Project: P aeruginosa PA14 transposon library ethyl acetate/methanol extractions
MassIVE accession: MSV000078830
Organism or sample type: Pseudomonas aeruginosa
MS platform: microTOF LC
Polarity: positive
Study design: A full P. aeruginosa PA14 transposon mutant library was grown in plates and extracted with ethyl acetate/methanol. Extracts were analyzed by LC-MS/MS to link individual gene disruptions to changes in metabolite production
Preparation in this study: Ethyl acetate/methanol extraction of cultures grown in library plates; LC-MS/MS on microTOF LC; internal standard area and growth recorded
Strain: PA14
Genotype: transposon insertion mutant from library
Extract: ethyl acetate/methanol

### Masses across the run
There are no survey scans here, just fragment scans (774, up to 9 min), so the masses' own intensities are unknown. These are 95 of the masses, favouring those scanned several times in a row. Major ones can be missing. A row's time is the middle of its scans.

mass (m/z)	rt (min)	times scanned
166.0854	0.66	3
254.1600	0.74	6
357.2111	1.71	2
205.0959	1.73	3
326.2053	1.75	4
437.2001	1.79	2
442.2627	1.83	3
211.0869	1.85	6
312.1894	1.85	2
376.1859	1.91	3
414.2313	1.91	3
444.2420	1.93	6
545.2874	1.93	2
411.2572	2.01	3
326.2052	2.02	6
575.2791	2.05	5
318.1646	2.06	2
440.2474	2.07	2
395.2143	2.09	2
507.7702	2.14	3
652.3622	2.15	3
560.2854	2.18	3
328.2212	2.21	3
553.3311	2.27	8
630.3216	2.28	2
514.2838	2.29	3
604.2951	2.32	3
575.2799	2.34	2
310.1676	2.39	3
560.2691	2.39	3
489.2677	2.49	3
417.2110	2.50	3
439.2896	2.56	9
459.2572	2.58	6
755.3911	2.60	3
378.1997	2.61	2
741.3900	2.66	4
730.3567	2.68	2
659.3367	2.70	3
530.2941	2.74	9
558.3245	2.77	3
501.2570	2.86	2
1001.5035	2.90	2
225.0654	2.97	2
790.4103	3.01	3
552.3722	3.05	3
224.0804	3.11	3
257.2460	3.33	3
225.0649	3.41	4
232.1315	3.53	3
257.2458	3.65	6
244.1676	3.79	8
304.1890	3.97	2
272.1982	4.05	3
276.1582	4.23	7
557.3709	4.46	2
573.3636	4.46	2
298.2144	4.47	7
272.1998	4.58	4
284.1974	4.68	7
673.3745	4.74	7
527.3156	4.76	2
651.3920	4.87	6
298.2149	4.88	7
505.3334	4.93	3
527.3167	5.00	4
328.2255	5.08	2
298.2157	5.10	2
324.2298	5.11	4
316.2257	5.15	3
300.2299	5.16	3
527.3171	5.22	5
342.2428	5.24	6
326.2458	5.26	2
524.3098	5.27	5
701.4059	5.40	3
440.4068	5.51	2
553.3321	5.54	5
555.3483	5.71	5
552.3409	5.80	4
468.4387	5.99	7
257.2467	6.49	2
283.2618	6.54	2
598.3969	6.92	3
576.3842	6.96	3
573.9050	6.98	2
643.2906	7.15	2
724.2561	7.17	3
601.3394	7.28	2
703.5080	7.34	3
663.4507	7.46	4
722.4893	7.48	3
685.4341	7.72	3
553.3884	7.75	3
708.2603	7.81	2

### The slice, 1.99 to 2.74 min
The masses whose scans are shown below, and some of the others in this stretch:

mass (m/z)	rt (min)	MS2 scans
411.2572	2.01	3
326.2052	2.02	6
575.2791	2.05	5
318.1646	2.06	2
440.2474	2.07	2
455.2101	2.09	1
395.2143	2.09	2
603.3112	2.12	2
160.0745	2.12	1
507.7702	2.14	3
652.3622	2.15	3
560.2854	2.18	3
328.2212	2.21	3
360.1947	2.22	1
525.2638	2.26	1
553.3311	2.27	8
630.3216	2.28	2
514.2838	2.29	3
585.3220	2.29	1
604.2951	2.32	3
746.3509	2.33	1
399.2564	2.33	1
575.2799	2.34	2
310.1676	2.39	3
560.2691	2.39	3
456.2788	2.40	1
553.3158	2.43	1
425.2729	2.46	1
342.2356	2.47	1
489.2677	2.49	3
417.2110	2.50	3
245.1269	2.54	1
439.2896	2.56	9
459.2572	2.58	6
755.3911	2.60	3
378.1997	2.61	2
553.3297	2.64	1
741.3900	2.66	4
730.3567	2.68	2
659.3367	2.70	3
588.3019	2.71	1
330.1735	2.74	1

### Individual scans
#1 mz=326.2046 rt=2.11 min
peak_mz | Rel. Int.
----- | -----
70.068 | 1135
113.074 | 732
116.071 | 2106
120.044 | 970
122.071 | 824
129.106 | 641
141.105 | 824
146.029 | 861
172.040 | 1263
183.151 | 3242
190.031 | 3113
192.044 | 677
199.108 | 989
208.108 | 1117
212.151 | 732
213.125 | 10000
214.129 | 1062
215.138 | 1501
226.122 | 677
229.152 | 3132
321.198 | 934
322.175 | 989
Best ion formula, uncertain: C11H28N5O6+. May be an in-source fragment. Estimated probability 0.61.
Assigned peaks: 215.138 C10H19N2O3+; 213.125 C10H17N2O3+; 212.151 C9H18N5O+; 208.108 C10H14N3O2+; 199.108 C9H15N2O3+; 183.151 C10H19N2O+; 122.071 C6H8N3+; 120.044 C7H6NO+; 116.071 C5H10NO2+

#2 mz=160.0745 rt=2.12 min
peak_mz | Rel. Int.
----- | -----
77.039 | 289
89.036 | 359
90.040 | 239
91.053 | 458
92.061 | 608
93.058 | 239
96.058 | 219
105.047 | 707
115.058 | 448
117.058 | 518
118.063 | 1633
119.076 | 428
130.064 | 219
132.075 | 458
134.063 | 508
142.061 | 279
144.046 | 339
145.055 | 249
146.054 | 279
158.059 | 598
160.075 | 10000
C10H10NO+; most likely C10H9NO as [M+H]+. No structure assigned.

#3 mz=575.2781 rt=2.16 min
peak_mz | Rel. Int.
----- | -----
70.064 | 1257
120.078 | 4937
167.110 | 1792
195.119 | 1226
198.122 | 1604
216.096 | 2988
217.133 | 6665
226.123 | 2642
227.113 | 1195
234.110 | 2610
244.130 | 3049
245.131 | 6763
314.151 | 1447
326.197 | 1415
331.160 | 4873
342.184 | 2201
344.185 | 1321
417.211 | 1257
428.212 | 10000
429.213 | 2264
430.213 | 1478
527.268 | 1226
[M+H]+ of C27H38N6O8; probably NC(=O)CCC(NC(=O)C1CCCN1C(=O)C1CCCN1C(=O)C(N)Cc1ccccc1)C(=O)NC(CO)C(=O)O or a near isomer. Estimated probability 0.71. Likely class: Polypeptides.
Assigned peaks: 226.123 C15H16NO+; 217.133 C13H17N2O+; 120.078 C3H10N3O2+; 70.064 C4H8N+

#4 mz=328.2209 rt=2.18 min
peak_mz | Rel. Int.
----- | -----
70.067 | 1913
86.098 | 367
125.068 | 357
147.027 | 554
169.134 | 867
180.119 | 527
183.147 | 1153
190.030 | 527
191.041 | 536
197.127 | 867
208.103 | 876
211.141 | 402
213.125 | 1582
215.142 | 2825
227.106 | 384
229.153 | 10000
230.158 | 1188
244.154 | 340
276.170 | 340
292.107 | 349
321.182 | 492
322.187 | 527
C16H30N3O4+; most likely C16H29N3O4 as [M+H]+. No structure assigned. Estimated probability 0.94.
Assigned peaks: 229.153 C11H21N2O3+ (loss of C5H9NO); 215.142 C15H19O+; 213.125 C10H17N2O3+; 197.127 C10H17N2O2+; 183.147 C10H19N2O+; 169.134 C9H17N2O+
Ranked candidates for C16H29N3O4 [M+H]+: Diprotin B, CC(C)CC(NC(=O)C1CCCN1C(=O)C(N)C(C)C)C(=O)O 0.14; CCC(C)C(NC(=O)C1CCCN1C(=O)C(N)C(C)C)C(=O)O 0.10; not listed 0.76

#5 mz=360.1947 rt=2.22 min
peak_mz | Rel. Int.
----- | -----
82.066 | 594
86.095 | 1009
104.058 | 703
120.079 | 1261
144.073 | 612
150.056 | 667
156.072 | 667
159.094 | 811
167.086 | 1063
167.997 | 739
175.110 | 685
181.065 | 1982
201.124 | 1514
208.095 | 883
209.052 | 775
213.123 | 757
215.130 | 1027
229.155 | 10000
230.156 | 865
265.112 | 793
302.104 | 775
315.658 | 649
C16H30N3O4S+; most likely C16H29N3O4S as [M+H]+. No structure assigned. This scan alone may not settle the call. Estimated probability 0.81.
Assigned peaks: 229.155 C11H21N2O3+; 213.123 C10H17N2O3+; 208.095 C11H14NO3+; 201.124 C9H17N2O3+; 159.094 C7H15N2S+; 150.056 C8H8NO2+; 120.079 C8H10N+; 86.095 C5H12N+; 82.066 C5H8N+
Ranked candidates for C16H29N3O4S [M+H]+: Met-Pro-Leu, CSCCC(N)C(=O)N1CCCC1C(=O)NC(CC(C)C)C(=O)O 0.14; Met-Pro-Ile, CCC(C)C(NC(=O)C1CCCN1C(=O)C(N)CCSC)C(=O)O 0.12; not listed 0.74

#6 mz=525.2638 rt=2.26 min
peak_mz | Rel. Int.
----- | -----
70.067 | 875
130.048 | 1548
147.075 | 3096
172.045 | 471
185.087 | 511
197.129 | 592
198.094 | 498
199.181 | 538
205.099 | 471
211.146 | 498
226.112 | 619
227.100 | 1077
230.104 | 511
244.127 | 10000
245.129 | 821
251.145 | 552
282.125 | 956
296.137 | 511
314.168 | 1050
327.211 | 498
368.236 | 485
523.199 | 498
Best ion formula, uncertain: C23H37N6O8+. This scan alone may not settle the call. Estimated probability 0.67.
Assigned peaks: 199.181 C11H23N2O+; 197.129 C10H17N2O2+; 70.067 C4H8N+

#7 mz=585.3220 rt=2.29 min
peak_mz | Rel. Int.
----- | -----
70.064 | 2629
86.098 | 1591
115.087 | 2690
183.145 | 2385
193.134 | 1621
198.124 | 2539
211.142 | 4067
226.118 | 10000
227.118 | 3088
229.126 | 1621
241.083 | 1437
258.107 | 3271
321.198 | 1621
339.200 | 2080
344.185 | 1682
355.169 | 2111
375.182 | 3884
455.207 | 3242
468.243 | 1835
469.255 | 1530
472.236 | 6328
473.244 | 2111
C26H45N6O9+; most likely C26H44N6O9 as [M+H]+. No structure assigned. This scan alone may not settle the call. Estimated probability 0.80.
Assigned peaks: 472.236 C20H34N5O8+; 468.243 C21H34N5O7+; 455.207 C21H31N2O9+; 321.198 C21H25N2O+; 227.118 C14H15N2O+; 226.118 C10H16N3O3+; 198.124 C9H16N3O2+; 193.134 C11H17N2O+; 115.087 C5H11N2O+; 86.098 C5H12N+; 70.064 C4H8N+

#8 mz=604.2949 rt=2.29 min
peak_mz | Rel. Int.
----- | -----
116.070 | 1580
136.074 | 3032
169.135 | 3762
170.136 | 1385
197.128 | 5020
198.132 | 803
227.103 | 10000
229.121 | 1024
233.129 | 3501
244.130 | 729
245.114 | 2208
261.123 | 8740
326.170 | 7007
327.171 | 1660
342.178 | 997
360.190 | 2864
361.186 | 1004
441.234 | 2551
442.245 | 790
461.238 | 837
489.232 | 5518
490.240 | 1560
[M+H]+ of C29H41N5O9; probably beta-casochemotide-1, CC(C)C(NC(=O)C1CCCN1C(=O)C(N)Cc1ccc(O)cc1)C(=O)NC(CCC(=O)O)C(=O)N1CCCC1C(=O)O or a near isomer. Estimated probability 0.73. Likely class: Polypeptides.
Assigned peaks: 489.232 C24H33N4O7+; 442.245 C23H32N5O4+; 261.123 C14H17N2O3+; 245.114 C10H17N2O5+; 244.130 C10H18N3O4+; 233.129 C13H17N2O2+; 227.103 C10H15N2O4+; 197.128 C10H17N2O2+; 169.135 C9H17N2O+; 116.070 C5H10NO2+

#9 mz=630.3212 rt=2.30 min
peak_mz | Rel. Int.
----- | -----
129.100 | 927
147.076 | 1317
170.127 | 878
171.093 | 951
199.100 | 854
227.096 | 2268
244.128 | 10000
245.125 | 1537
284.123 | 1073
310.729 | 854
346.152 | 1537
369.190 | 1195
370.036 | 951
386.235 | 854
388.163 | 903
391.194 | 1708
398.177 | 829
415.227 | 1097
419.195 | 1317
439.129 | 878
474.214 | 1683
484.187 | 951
Best ion formula, uncertain: C30H44N7O8+. This scan alone may not settle the call. Estimated probability 0.67.
Assigned peaks: 484.187 C23H26N5O7+; 388.163 C18H22N5O5+; 245.125 C9H17N4O4+; 227.096 C5H15N4O6+; 171.093 C11H11N2+; 147.076 C5H11N2O3+
Ranked candidates for C30H43N7O8 [M+H]+: NCCCCC(NC(=O)C1CCC(=O)N1)C(=O)NC(Cc1ccccc1)C(=O)N1CCCC1C(=O)NC(CCC(N)=O)C(=O)O (in silico) 0.11; not listed 0.89

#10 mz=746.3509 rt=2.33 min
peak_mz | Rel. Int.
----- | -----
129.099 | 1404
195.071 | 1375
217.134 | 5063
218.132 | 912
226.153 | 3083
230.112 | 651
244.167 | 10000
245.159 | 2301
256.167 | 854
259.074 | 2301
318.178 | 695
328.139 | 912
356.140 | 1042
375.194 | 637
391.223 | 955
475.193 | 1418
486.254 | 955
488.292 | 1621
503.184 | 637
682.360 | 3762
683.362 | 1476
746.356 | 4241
Best ion formula, uncertain: C35H52N7O9S+. This scan alone may not settle the call. Estimated probability 0.68.
Assigned peaks: 746.356 precursor; 244.167 C11H22N3O3+; 218.132 C9H20N3OS+; 217.134 C13H17N2O+
Ranked candidates for C35H51N7O9S [M+H]+: CS(=O)CCC(NC(=O)C1CCC(=O)N1)C(=O)N1CCCC1C(=O)NC(Cc1ccccc1)C(=O)N1CCCC1C(=O)NC(CCCCN)C(=O)O (in silico) 0.12; not listed 0.88

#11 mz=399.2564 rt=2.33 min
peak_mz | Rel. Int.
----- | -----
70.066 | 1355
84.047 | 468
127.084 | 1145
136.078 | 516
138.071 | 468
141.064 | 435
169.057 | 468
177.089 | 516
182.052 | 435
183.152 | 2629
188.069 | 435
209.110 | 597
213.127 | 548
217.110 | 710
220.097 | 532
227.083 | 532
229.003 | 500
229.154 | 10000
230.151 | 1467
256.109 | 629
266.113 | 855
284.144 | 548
Best ion formula, uncertain: C19H35N4O5+. Estimated probability 0.59.
Assigned peaks: 230.151 C10H20N3O3+; 229.154 C11H21N2O3+; 213.127 C15H17O+; 188.069 C11H10NO2+; 70.066 C4H8N+
Ranked candidates for C19H34N4O5 [M+H]+: CCC(C)C(NC(=O)C1CCCN1C(=O)C(NC(=O)C(C)N)C(C)C)C(=O)O 0.20; not listed 0.80

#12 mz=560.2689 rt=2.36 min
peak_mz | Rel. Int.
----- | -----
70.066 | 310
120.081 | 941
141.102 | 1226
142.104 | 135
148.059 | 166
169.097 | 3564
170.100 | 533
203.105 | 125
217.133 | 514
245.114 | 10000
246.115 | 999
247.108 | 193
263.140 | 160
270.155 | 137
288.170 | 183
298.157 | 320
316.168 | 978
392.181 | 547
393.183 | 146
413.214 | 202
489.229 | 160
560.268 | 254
[M+H]+ of C27H37N5O8; probably CC(N)C(=O)N1CCCC1C(=O)NC(Cc1ccccc1)C(=O)N1CCCC1C(=O)NC(CCC(=O)O)C(=O)O or a near isomer. Estimated probability 0.78. Likely class: Polypeptides.
Assigned peaks: 560.268 precursor; 245.114 C10H17N2O5+; 217.133 C13H17N2O+; 169.097 C8H13N2O2+; 141.102 C7H13N2O+; 120.081 C8H10N+

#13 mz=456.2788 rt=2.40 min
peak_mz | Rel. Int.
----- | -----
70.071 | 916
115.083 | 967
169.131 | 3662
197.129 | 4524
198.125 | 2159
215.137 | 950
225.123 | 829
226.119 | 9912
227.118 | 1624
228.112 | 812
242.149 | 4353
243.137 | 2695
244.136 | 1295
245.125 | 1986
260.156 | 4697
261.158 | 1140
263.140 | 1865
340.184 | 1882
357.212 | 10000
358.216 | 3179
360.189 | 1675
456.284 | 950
C21H38N5O6+; most likely C21H37N5O6 as [M+H]+. No structure assigned. Estimated probability 0.72.
Assigned peaks: 456.284 precursor; 357.212 C16H29N4O5+ (loss of C5H9NO); 340.184 C16H26N3O5+; 263.140 C14H19N2O3+; 245.125 C9H17N4O4+; 244.136 C15H18NO2+; 243.137 C16H19O2+; 242.149 C11H20N3O3+; 228.112 C13H14N3O+; 227.118 C14H15N2O+; 226.119 C10H16N3O3+; 225.123 C11H17N2O3+; 198.125 C9H16N3O2+; 197.129 C10H17N2O2+
Ranked candidates for C21H37N5O6 [M+H]+: CC(C)CC(NC(=O)C(CCC(N)=O)NC(=O)C1CCCN1C(=O)C(N)C(C)C)C(=O)O (in silico) 0.10; CCC(C)C(NC(=O)C(CCC(N)=O)NC(=O)C1CCCN1C(=O)C(N)C(C)C)C(=O)O (in silico) 0.05; not listed 0.85

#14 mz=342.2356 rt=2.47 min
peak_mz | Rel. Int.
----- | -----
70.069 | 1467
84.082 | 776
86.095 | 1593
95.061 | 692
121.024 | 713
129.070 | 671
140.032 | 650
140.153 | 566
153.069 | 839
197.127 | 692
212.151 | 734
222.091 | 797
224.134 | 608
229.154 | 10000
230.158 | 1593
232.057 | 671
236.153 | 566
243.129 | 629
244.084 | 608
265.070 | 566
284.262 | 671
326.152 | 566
C17H32N3O4+; most likely C17H31N3O4 as [M+H]+. No structure assigned. Estimated probability 0.83.
Assigned peaks: 229.154 C11H21N2O3+; 197.127 C10H17N2O2+; 153.069 C12H9+; 129.070 C10H9+; 121.024 C2H5N2O4+; 95.061 C5H7N2+; 86.095 C5H12N+; 84.082 C5H10N+
Ranked candidates for C17H31N3O4 [M+H]+: diprotin A, CCC(C)C(N)C(=O)N1CCCC1C(=O)NC(C(=O)O)C(C)CC 0.22; Ile-Pro-Leu, CCC(C)C(N)C(=O)N1CCCC1C(=O)NC(CC(C)C)C(=O)O 0.03; not listed 0.75

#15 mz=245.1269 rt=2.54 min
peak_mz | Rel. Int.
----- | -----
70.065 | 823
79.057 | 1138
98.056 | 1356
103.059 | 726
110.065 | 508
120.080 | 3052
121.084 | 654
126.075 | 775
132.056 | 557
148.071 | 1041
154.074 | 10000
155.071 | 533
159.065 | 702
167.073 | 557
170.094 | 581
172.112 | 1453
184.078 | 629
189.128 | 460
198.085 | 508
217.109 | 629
[M+H]+ of C14H16N2O2; probably cyclo(L-Phe-D-Pro), O=C1NC(Cc2ccccc2)C(=O)N2CCCC12 or a near isomer. Estimated probability 0.79. Likely class: Carboxylic acids and derivatives.
Assigned peaks: 189.128 C13H17O+ (loss of CN2O); 172.112 C12H14N+ (loss of C2H3NO2); 120.080 C8H10N+; 70.065 C4H8N+

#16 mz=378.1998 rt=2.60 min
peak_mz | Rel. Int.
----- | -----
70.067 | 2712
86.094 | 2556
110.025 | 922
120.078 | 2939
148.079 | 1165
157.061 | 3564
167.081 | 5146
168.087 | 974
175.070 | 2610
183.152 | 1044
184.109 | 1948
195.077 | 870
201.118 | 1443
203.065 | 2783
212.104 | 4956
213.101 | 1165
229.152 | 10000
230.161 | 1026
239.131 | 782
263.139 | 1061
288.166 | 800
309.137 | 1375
Likely magnesium adduct ion: MgC18H30N2O5+. Estimated probability 0.60.

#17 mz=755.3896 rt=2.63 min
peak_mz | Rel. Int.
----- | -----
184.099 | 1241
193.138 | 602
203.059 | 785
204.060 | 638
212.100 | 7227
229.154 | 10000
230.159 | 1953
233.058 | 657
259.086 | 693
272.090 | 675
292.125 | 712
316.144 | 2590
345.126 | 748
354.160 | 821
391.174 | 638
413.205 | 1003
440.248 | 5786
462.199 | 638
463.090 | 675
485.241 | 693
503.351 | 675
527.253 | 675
Best ion formula, uncertain: C33H55N8O12+. This scan alone may not settle the call. Estimated probability 0.52.
Assigned peaks: 292.125 C9H18N5O6+

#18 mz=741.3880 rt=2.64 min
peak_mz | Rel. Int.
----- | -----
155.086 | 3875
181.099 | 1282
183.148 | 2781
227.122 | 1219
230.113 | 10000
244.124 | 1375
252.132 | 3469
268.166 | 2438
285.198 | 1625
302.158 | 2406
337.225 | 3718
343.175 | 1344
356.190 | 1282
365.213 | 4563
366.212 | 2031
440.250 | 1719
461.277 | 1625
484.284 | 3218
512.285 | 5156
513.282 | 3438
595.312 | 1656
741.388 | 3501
Tentatively CCC(C)C(NC(=O)C1CCCN1C(=O)CNC(=O)C1CCCN1C(=O)C(N)Cc1ccccc1)C(=O)N1CCCC1C(=O)NC(CC(N)=O)C(=O)O or a related isomer (C36H52N8O9, [M+H]+). This scan alone may not settle the call. Estimated probability 0.58.
Assigned peaks: 741.388 precursor; 268.166 C13H22N3O3+; 244.124 C5H18N5O6+; 183.148 C10H19N2O+; 181.099 C9H13N2O2+; 155.086 C12H11+

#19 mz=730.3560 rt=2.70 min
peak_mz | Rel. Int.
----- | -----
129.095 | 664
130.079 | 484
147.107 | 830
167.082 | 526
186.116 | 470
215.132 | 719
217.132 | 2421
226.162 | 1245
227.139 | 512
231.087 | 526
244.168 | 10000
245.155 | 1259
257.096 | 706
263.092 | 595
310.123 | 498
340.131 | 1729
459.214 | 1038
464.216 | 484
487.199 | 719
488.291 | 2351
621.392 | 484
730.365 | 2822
C35H52N7O8S+; most likely C35H51N7O8S as [M+H]+. No structure assigned. Estimated probability 0.91. Likely class: Polypeptides. This scan alone may not settle the call.
Assigned peaks: 244.168 C16H22NO+; 227.139 C11H19N2O3+; 217.132 C13H17N2O+; 215.132 C9H19N4S+; 167.082 C8H11N2O2+
Ranked candidates for C35H51N7O8S [M+H]+: CSCCC(NC(=O)C1CCC(=O)N1)C(=O)N1CCCC1C(=O)NC(Cc1ccccc1)C(=O)N1CCCC1C(=O)NC(CCCCN)C(=O)O (in silico) 0.20; not listed 0.80

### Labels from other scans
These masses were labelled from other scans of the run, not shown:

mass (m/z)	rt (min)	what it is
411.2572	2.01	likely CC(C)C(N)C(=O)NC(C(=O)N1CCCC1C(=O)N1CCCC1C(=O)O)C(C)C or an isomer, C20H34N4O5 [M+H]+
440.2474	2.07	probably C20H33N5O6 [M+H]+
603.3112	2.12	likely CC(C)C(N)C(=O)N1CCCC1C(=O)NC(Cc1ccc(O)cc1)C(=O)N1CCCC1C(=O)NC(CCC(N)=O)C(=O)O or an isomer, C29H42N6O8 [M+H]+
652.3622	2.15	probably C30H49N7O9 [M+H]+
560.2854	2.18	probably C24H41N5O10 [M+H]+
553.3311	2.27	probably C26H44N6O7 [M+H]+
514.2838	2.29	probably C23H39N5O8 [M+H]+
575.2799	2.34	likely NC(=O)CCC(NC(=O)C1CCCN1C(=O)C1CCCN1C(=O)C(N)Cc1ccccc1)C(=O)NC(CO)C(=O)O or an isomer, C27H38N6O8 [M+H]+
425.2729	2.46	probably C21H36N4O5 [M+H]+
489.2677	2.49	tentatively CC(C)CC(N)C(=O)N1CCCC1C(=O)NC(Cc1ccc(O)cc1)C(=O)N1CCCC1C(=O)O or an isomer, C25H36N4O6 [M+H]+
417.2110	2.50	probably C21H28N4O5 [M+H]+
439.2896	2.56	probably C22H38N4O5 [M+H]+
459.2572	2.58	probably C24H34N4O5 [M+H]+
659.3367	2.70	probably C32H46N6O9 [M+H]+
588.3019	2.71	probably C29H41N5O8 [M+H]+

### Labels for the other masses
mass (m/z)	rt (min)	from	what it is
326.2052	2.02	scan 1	tentatively C11H28N5O6+
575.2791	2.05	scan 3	likely NC(=O)CCC(NC(=O)C1CCCN1C(=O)C1CCCN1C(=O)C(N)Cc1ccccc1)C(=O)NC(CO)C(=O)O or an isomer, C27H38N6O8 [M+H]+
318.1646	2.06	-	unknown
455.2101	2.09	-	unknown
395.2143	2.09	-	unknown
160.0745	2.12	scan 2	probably C10H9NO [M+H]+
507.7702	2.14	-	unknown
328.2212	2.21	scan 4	probably C16H29N3O4 [M+H]+
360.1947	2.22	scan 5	probably C16H29N3O4S [M+H]+
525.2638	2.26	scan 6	tentatively C23H37N6O8+
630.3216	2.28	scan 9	tentatively C30H44N7O8+
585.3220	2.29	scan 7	probably C26H44N6O9 [M+H]+
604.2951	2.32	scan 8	likely beta-casochemotide-1 or an isomer, C29H41N5O9 [M+H]+
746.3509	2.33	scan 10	tentatively C35H52N7O9S+
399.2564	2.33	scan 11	tentatively C19H35N4O5+
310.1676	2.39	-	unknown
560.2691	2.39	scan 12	likely CC(N)C(=O)N1CCCC1C(=O)NC(Cc1ccccc1)C(=O)N1CCCC1C(=O)NC(CCC(=O)O)C(=O)O or an isomer, C27H37N5O8 [M+H]+
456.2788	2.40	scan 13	probably C21H37N5O6 [M+H]+
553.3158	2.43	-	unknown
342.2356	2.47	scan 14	probably C17H31N3O4 [M+H]+
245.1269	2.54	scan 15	likely cyclo(L-Phe-D-Pro) or an isomer, C14H16N2O2 [M+H]+
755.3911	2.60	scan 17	tentatively C33H55N8O12+
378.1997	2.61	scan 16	probably a magnesium adduct ion
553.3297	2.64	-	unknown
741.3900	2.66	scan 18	tentatively CCC(C)C(NC(=O)C1CCCN1C(=O)CNC(=O)C1CCCN1C(=O)C(N)Cc1ccccc1)C(=O)N1CCCC1C(=O)NC(CC(N)=O)C(=O)O or an isomer, C36H52N8O9 [M+H]+
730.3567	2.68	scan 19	probably C35H51N7O8S [M+H]+
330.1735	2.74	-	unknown